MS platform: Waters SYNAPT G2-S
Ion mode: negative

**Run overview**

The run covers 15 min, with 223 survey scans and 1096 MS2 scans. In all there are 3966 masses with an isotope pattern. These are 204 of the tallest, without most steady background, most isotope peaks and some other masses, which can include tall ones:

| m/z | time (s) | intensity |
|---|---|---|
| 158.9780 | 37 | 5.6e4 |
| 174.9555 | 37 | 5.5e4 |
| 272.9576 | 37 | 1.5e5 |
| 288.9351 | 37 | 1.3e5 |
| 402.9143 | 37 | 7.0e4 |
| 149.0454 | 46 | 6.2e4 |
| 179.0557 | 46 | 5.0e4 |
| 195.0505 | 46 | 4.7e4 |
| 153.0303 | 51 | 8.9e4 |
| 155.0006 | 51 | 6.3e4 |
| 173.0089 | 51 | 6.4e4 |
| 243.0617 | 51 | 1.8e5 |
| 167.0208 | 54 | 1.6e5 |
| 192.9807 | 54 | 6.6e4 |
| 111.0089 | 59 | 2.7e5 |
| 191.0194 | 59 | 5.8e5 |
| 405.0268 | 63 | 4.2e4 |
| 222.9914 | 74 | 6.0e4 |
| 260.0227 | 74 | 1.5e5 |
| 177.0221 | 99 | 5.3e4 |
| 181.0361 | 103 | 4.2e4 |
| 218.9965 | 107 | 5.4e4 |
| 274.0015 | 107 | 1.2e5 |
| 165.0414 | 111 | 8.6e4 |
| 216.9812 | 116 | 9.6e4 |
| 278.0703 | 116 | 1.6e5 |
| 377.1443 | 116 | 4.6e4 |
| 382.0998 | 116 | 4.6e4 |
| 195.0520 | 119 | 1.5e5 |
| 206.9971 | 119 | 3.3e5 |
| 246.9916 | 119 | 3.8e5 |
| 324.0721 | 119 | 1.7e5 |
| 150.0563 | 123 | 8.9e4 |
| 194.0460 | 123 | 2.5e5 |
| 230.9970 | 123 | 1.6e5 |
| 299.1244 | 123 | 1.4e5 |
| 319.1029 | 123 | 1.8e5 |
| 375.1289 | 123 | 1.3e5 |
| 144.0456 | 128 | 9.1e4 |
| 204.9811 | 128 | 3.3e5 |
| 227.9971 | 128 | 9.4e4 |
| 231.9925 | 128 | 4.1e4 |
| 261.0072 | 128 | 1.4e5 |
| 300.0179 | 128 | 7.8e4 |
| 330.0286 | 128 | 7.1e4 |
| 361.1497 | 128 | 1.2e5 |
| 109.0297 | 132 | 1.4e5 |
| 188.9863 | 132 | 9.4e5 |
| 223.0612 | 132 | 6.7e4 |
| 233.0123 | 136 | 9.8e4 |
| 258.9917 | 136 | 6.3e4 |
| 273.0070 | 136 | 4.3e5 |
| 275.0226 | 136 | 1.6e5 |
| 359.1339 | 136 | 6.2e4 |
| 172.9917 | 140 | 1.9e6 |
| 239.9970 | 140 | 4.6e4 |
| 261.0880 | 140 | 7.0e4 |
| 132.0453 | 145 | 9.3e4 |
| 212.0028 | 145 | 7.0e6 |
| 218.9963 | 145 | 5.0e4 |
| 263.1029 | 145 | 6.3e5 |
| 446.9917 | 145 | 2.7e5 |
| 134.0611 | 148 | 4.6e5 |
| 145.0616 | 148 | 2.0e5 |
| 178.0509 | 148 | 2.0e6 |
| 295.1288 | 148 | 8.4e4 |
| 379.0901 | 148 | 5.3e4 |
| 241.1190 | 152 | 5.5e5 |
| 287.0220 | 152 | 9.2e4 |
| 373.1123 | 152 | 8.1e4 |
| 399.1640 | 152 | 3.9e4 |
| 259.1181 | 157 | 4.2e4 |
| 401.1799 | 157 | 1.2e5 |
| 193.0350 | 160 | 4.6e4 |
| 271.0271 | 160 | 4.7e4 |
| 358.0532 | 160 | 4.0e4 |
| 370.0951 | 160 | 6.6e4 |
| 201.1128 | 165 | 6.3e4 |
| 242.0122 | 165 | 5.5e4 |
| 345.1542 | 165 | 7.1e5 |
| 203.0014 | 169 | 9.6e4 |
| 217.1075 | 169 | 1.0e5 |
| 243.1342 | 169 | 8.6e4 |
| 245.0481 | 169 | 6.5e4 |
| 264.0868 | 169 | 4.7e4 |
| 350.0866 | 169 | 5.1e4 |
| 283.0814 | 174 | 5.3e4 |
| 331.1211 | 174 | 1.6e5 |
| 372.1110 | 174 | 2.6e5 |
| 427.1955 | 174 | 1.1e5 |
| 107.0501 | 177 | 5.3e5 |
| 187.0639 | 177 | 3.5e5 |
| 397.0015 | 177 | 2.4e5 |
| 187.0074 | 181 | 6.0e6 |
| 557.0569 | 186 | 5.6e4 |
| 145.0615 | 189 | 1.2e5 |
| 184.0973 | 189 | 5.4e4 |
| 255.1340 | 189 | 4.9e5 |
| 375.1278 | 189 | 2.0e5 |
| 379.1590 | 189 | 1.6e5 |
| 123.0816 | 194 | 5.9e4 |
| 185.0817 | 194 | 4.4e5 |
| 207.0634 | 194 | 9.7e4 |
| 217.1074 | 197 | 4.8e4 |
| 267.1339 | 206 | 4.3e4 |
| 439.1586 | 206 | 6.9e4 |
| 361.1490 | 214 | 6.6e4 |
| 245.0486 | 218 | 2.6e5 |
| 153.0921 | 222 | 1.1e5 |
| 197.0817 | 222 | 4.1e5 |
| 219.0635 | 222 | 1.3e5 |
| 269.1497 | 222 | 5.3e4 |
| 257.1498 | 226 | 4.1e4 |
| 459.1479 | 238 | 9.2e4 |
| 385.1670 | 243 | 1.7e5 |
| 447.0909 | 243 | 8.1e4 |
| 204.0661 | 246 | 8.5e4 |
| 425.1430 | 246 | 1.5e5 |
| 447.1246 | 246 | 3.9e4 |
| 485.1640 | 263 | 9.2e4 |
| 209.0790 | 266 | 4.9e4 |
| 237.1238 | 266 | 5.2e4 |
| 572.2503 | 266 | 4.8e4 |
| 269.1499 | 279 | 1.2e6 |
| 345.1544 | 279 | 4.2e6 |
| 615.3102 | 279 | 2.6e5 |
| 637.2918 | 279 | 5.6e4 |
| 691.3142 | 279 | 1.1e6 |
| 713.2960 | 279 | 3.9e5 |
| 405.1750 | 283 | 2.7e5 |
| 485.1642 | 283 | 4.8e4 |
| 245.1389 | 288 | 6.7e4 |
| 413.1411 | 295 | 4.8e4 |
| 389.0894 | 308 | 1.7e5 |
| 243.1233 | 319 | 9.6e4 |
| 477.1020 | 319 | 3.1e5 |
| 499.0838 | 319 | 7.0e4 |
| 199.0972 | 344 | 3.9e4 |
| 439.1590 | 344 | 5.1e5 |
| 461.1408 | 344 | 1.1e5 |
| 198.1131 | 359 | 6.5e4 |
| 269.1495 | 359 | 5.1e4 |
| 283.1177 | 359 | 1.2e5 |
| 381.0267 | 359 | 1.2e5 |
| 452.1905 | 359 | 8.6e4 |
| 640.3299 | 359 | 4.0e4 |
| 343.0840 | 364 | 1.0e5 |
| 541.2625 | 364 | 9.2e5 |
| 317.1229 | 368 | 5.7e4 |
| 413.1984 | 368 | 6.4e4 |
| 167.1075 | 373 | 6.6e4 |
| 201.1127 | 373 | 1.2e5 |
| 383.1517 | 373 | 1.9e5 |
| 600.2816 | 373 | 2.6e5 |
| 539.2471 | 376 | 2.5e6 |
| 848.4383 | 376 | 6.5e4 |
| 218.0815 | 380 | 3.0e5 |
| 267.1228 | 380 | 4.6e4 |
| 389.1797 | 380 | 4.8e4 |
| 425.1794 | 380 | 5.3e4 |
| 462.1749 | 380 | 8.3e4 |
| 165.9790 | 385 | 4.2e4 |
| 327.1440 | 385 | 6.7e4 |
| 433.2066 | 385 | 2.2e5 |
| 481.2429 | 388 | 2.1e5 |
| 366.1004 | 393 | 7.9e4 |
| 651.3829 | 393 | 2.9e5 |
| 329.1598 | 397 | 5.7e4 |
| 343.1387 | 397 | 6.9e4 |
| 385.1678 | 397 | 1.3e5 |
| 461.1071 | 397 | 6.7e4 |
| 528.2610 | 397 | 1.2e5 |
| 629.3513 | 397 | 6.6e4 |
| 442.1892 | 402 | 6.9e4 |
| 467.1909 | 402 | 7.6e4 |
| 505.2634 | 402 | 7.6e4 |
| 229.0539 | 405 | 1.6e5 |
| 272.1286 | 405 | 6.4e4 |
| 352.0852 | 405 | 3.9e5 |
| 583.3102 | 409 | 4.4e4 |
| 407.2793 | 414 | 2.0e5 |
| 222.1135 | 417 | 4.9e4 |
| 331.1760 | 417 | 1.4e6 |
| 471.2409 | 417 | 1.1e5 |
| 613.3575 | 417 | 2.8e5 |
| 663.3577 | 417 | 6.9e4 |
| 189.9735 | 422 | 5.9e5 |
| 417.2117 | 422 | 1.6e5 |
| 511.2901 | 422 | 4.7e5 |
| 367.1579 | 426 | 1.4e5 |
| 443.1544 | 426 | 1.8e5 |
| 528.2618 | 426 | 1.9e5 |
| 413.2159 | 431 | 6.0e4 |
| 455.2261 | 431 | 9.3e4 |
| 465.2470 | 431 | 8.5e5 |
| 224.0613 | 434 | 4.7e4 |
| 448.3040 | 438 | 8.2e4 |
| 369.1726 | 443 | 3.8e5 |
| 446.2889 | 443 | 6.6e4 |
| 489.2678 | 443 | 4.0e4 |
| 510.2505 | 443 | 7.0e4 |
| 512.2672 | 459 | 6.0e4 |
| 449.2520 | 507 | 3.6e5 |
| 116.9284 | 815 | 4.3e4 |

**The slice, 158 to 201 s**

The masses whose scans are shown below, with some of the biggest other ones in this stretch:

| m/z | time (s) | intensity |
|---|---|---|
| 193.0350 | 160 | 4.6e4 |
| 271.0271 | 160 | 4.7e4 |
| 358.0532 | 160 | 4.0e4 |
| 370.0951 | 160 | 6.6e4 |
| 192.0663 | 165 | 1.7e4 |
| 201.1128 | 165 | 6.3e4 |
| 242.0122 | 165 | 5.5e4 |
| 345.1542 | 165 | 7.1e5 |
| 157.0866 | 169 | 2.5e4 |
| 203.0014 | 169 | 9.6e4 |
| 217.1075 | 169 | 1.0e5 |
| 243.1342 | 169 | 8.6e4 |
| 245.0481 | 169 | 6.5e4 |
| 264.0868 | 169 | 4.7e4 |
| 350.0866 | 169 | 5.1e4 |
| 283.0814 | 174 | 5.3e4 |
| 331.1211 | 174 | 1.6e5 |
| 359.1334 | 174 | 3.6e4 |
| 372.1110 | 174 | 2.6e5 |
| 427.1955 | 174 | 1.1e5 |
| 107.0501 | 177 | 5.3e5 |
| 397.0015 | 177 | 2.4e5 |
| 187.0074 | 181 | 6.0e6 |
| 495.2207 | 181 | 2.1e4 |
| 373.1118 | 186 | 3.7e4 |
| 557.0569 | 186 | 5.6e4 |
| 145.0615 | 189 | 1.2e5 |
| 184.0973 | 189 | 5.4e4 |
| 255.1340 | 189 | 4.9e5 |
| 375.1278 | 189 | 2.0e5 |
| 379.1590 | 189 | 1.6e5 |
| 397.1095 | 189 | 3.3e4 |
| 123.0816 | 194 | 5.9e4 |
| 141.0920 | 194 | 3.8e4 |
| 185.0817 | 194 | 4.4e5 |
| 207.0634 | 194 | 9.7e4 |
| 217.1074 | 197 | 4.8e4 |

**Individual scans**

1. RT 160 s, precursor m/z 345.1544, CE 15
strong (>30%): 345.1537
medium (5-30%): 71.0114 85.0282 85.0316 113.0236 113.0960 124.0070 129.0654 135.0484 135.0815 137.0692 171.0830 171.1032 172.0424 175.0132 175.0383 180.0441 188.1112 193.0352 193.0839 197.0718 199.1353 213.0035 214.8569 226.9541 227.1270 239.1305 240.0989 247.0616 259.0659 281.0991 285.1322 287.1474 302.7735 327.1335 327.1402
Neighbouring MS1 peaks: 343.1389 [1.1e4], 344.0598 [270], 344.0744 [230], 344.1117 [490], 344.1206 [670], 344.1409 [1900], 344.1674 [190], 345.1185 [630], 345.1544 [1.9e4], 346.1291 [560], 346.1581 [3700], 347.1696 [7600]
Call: Ion formula C16H25O8-; adduct and structure open. A better scan would help confirm this.

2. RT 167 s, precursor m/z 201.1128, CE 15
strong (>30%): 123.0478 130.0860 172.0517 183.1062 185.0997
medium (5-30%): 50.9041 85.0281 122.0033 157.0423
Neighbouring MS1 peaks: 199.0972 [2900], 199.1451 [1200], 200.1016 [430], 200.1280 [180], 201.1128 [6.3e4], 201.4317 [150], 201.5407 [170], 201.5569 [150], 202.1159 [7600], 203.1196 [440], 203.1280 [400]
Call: Ion formula probably C10H17O4-. Some main peaks are unassigned, so the spectrum may be mixed.

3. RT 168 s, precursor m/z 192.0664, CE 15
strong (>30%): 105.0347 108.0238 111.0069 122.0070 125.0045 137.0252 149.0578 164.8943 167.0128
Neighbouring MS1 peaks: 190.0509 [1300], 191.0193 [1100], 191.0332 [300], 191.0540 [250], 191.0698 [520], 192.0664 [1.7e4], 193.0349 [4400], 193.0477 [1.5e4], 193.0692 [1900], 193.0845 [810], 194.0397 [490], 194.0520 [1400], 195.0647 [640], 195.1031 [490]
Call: Ion formula probably C10H10NO3-. A better scan would help confirm this. Some main peaks are unassigned, so the spectrum may be mixed.

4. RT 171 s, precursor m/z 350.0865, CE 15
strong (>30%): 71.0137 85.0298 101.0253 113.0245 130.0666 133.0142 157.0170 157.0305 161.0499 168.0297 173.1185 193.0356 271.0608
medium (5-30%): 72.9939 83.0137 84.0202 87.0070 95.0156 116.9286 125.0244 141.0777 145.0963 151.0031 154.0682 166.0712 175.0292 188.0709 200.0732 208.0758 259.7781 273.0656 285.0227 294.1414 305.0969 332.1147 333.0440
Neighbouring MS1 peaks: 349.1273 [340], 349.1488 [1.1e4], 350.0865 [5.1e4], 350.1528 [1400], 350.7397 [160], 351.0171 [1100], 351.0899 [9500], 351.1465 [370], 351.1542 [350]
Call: Ion formula probably C16H16NO8-. A better scan would help confirm this.
Structure candidates for C16H17NO8 [M-H]-, most likely first: Cc1cc(=O)c2ccccc2n1OC1OC(C(=O)O)C(O)C(O)C1O, p=5% | Indolylacetylglucuronide, O=C(Cc1c[nH]c2ccccc12)OC1OC(C(=O)O)C(O)C(O)C1O, p=4% | O=C(O)C1OC(OC2C(=NO)C=Cc3ccccc32)C(O)C(O)C1O, p=3% | something else, p=88%

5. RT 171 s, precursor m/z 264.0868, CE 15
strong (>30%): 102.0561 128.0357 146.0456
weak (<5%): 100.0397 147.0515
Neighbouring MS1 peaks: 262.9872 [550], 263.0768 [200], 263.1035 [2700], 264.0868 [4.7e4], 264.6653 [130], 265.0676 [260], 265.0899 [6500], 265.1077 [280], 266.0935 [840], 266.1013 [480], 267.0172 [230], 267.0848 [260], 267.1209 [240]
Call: Peaks explained: 146.0456 C5H8NO4-, 128.0357 C5H6NO3-. C13H15NO5, seen as [M-H]-; assigned to N-Phenylacetylglutamic acid, O=C(O)CCC(NC(=O)Cc1ccccc1)C(=O)O. Likely class: Carboxylic acids and derivatives.
Structure candidates for C13H15NO5 [M-H]-, most likely first: N-Phenylacetylglutamic acid, O=C(O)CCC(NC(=O)Cc1ccccc1)C(=O)O, p=92% | something else, p=8%

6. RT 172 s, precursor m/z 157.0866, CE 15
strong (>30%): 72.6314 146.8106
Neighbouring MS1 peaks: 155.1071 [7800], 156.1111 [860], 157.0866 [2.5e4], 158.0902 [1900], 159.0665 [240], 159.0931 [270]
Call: Ion formula probably C8H13O3-. This ion alone may not settle the call. Some main peaks are unassigned, so the spectrum may be mixed.

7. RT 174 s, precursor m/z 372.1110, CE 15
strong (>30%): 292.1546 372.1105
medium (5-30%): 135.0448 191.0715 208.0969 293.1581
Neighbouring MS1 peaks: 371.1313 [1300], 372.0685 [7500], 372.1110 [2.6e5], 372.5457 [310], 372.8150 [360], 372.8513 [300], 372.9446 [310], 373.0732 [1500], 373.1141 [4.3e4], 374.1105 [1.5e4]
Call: Formula candidates: C16H22NO7S- 0.35. Precursor loses SO3 to 292.1546.

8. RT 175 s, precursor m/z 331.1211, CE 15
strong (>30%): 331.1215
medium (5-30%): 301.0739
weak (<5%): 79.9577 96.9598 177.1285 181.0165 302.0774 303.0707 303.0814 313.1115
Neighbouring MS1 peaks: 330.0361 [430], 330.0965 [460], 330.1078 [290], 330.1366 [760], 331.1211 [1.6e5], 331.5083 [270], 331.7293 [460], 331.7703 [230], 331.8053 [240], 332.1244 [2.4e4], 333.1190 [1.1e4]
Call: Fragments: 301.0739 C13H17O6S-, 181.0165 C5H9O5S-, 96.9598 HO4S-. Ion formula probably C15H23O6S-.

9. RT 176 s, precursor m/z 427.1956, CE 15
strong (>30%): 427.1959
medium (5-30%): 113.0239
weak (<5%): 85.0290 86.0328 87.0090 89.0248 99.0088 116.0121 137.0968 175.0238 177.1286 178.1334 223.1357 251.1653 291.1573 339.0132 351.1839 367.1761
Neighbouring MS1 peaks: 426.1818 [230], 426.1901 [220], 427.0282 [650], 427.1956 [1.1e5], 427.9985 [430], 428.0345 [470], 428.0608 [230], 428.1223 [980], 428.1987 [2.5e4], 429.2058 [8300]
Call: Ion formula probably C21H31O9-.

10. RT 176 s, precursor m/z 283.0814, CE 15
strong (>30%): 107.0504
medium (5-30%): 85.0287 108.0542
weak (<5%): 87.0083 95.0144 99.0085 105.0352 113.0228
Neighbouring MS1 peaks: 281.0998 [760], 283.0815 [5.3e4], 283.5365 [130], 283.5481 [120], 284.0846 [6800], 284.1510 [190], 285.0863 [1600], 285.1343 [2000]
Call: Ion formula C13H15O7-; adduct and structure open. A better scan would help confirm this.

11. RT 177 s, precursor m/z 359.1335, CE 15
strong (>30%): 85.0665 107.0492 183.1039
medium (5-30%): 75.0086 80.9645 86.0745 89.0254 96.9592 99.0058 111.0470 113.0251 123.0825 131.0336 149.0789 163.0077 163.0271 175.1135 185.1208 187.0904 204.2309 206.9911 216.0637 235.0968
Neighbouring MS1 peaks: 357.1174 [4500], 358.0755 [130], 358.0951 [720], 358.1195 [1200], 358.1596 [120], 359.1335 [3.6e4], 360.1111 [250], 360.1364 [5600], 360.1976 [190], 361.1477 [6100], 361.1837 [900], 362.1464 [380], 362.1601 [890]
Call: Fragments: 183.1039 C10H15O3-, 107.0492 C7H7O-, 85.0665 C5H9O-. Ion formula probably C16H23O9-.
Structure candidates for C16H24O9 [M-H]-, most likely first: CC1CCC2C(C)C(=O)OC2(OC2OC(C(=O)O)C(O)C(O)C2O)C1, p=6% | CC(C)C12CC1C(C)(O)C(=O)C2OC1OC(C(=O)O)C(O)C(O)C1O, p=5% | something else, p=89%

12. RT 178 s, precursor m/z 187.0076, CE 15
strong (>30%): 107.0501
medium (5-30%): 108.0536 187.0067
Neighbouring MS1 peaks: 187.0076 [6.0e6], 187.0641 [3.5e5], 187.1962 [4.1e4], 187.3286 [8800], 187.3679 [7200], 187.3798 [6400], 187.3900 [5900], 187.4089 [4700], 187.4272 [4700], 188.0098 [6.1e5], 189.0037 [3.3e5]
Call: [M-H]- of C7H8O4S, probably p-Cresol sulfate, Cc1ccc(OS(=O)(=O)O)cc1. Likely class: Organic sulfuric acids and derivatives.
Structure candidates for C7H8O4S [M-H]-, most likely first: p-Cresol sulfate, Cc1ccc(OS(=O)(=O)O)cc1, p=72% | o-cresol sulfate, Cc1ccccc1OS(=O)(=O)O, p=5% | something else, p=23%

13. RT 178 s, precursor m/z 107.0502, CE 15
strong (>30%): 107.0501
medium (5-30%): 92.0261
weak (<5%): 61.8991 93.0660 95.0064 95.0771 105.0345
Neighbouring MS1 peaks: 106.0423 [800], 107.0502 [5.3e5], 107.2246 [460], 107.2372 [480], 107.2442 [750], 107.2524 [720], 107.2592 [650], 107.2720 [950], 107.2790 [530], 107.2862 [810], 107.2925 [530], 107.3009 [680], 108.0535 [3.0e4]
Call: Appears at about the same time as scan 12, whose fragments include this mass, so it may be a piece formed before the scan. Going by this scan only: Ion formula C7H7O-; adduct and structure open.

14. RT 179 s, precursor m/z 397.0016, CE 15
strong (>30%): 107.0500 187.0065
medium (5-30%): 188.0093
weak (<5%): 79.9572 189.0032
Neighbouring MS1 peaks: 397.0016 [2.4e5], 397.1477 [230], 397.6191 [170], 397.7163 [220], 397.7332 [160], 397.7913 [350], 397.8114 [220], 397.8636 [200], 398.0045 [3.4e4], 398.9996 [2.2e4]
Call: Comes out with scan 12, and the two masses fit one molecule, C7H8O4S, as [M-H]- there and [2M+Na-2H]- here. Going by this scan only: Formula candidates: C11H13N2O10S2- 0.17.

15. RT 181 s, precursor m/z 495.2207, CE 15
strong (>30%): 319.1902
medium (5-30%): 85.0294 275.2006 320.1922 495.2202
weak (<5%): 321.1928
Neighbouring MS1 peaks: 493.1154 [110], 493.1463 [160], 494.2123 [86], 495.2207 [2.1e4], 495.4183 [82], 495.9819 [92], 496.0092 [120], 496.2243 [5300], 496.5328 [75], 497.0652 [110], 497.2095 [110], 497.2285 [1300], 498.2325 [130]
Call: Fragments: 319.1902 C19H27O4-, 275.2006 C18H27O2-, 85.0294 C4H5O2-. Likely formula C25H36O10 ([M-H]-, ion C25H35O10-).

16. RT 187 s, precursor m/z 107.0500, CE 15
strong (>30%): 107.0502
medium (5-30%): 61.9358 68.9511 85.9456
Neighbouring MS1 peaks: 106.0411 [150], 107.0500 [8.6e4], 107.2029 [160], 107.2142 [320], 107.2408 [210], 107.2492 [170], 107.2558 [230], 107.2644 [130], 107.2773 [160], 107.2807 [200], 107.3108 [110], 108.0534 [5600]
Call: Elutes with scan 12, whose fragments include this mass, so it may be a piece broken off in the ion source. Without that clue: Ion formula probably C7H7O-.

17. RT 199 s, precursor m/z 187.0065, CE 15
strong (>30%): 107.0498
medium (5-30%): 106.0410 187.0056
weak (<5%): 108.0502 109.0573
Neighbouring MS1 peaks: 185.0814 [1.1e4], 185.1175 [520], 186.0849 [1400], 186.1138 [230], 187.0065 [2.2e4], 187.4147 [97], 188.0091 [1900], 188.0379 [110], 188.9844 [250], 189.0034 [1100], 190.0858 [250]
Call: Tentatively p-Cresol sulfate, Cc1ccc(OS(=O)(=O)O)cc1 (C7H8O4S, [M-H]-). Likely class: Organic sulfuric acids and derivatives.
Structure candidates for C7H8O4S [M-H]-, most likely first: p-Cresol sulfate, Cc1ccc(OS(=O)(=O)O)cc1, p=70% | o-cresol sulfate, Cc1ccccc1OS(=O)(=O)O, p=5% | something else, p=25%

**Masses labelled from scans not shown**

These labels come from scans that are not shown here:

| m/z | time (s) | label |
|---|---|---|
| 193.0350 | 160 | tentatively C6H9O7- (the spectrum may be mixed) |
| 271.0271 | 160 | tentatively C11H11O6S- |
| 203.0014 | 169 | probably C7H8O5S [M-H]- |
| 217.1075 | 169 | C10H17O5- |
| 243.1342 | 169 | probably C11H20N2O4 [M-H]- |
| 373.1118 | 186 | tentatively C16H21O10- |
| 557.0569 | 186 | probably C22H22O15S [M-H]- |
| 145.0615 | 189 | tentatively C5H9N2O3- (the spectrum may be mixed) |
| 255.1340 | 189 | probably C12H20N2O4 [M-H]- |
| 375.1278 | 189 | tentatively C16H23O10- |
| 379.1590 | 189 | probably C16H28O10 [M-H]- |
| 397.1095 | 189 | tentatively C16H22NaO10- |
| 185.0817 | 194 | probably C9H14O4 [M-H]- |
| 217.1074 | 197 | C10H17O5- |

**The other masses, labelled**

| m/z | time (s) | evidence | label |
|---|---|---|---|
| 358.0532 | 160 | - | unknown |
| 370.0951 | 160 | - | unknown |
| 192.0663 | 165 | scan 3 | tentatively C10H10NO3- (the spectrum may be mixed) |
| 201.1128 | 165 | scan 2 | tentatively C10H17O4- (the spectrum may be mixed) |
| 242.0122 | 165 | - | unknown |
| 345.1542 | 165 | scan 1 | probably C16H25O8- |
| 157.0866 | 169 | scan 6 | tentatively C8H13O3- (the spectrum may be mixed) |
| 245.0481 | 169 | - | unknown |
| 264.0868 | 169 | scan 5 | N-Phenylacetylglutamic acid, C13H15NO5 [M-H]- |
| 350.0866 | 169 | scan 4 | tentatively C16H16NO8- |
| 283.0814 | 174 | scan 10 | probably C13H15O7- |
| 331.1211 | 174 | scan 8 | tentatively C15H23O6S- |
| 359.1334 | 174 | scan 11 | tentatively C16H23O9- |
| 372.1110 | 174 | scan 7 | unknown |
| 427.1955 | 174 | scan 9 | tentatively C21H31O9- |
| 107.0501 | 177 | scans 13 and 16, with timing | C7H7O-, probably an in-source fragment of the molecule that gives 187.0074 (likely p-Cresol sulfate) |
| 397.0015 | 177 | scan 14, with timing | probably [2M+Na-2H]- of the molecule that gives 187.0074 (likely p-Cresol sulfate) |
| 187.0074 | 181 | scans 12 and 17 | likely p-Cresol sulfate, C7H8O4S [M-H]- |
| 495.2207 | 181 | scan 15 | probably C25H36O10 [M-H]- |
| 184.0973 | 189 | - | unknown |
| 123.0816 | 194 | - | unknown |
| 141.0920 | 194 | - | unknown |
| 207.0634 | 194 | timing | probably [M+Na-2H]- of the molecule that gives 185.0817 (C9H14O4) |

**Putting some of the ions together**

- At 181 s, 3 masses probably come from one molecule, likely p-Cresol sulfate (C7H8O4S): 187.0074 [M-H]-, 397.0015 [2M+Na-2H]- and 107.0501 fragment.
- At 194 s, 2 masses probably come from one molecule, C9H14O4: 185.0817 [M-H]- and 207.0634 [M+Na-2H]-.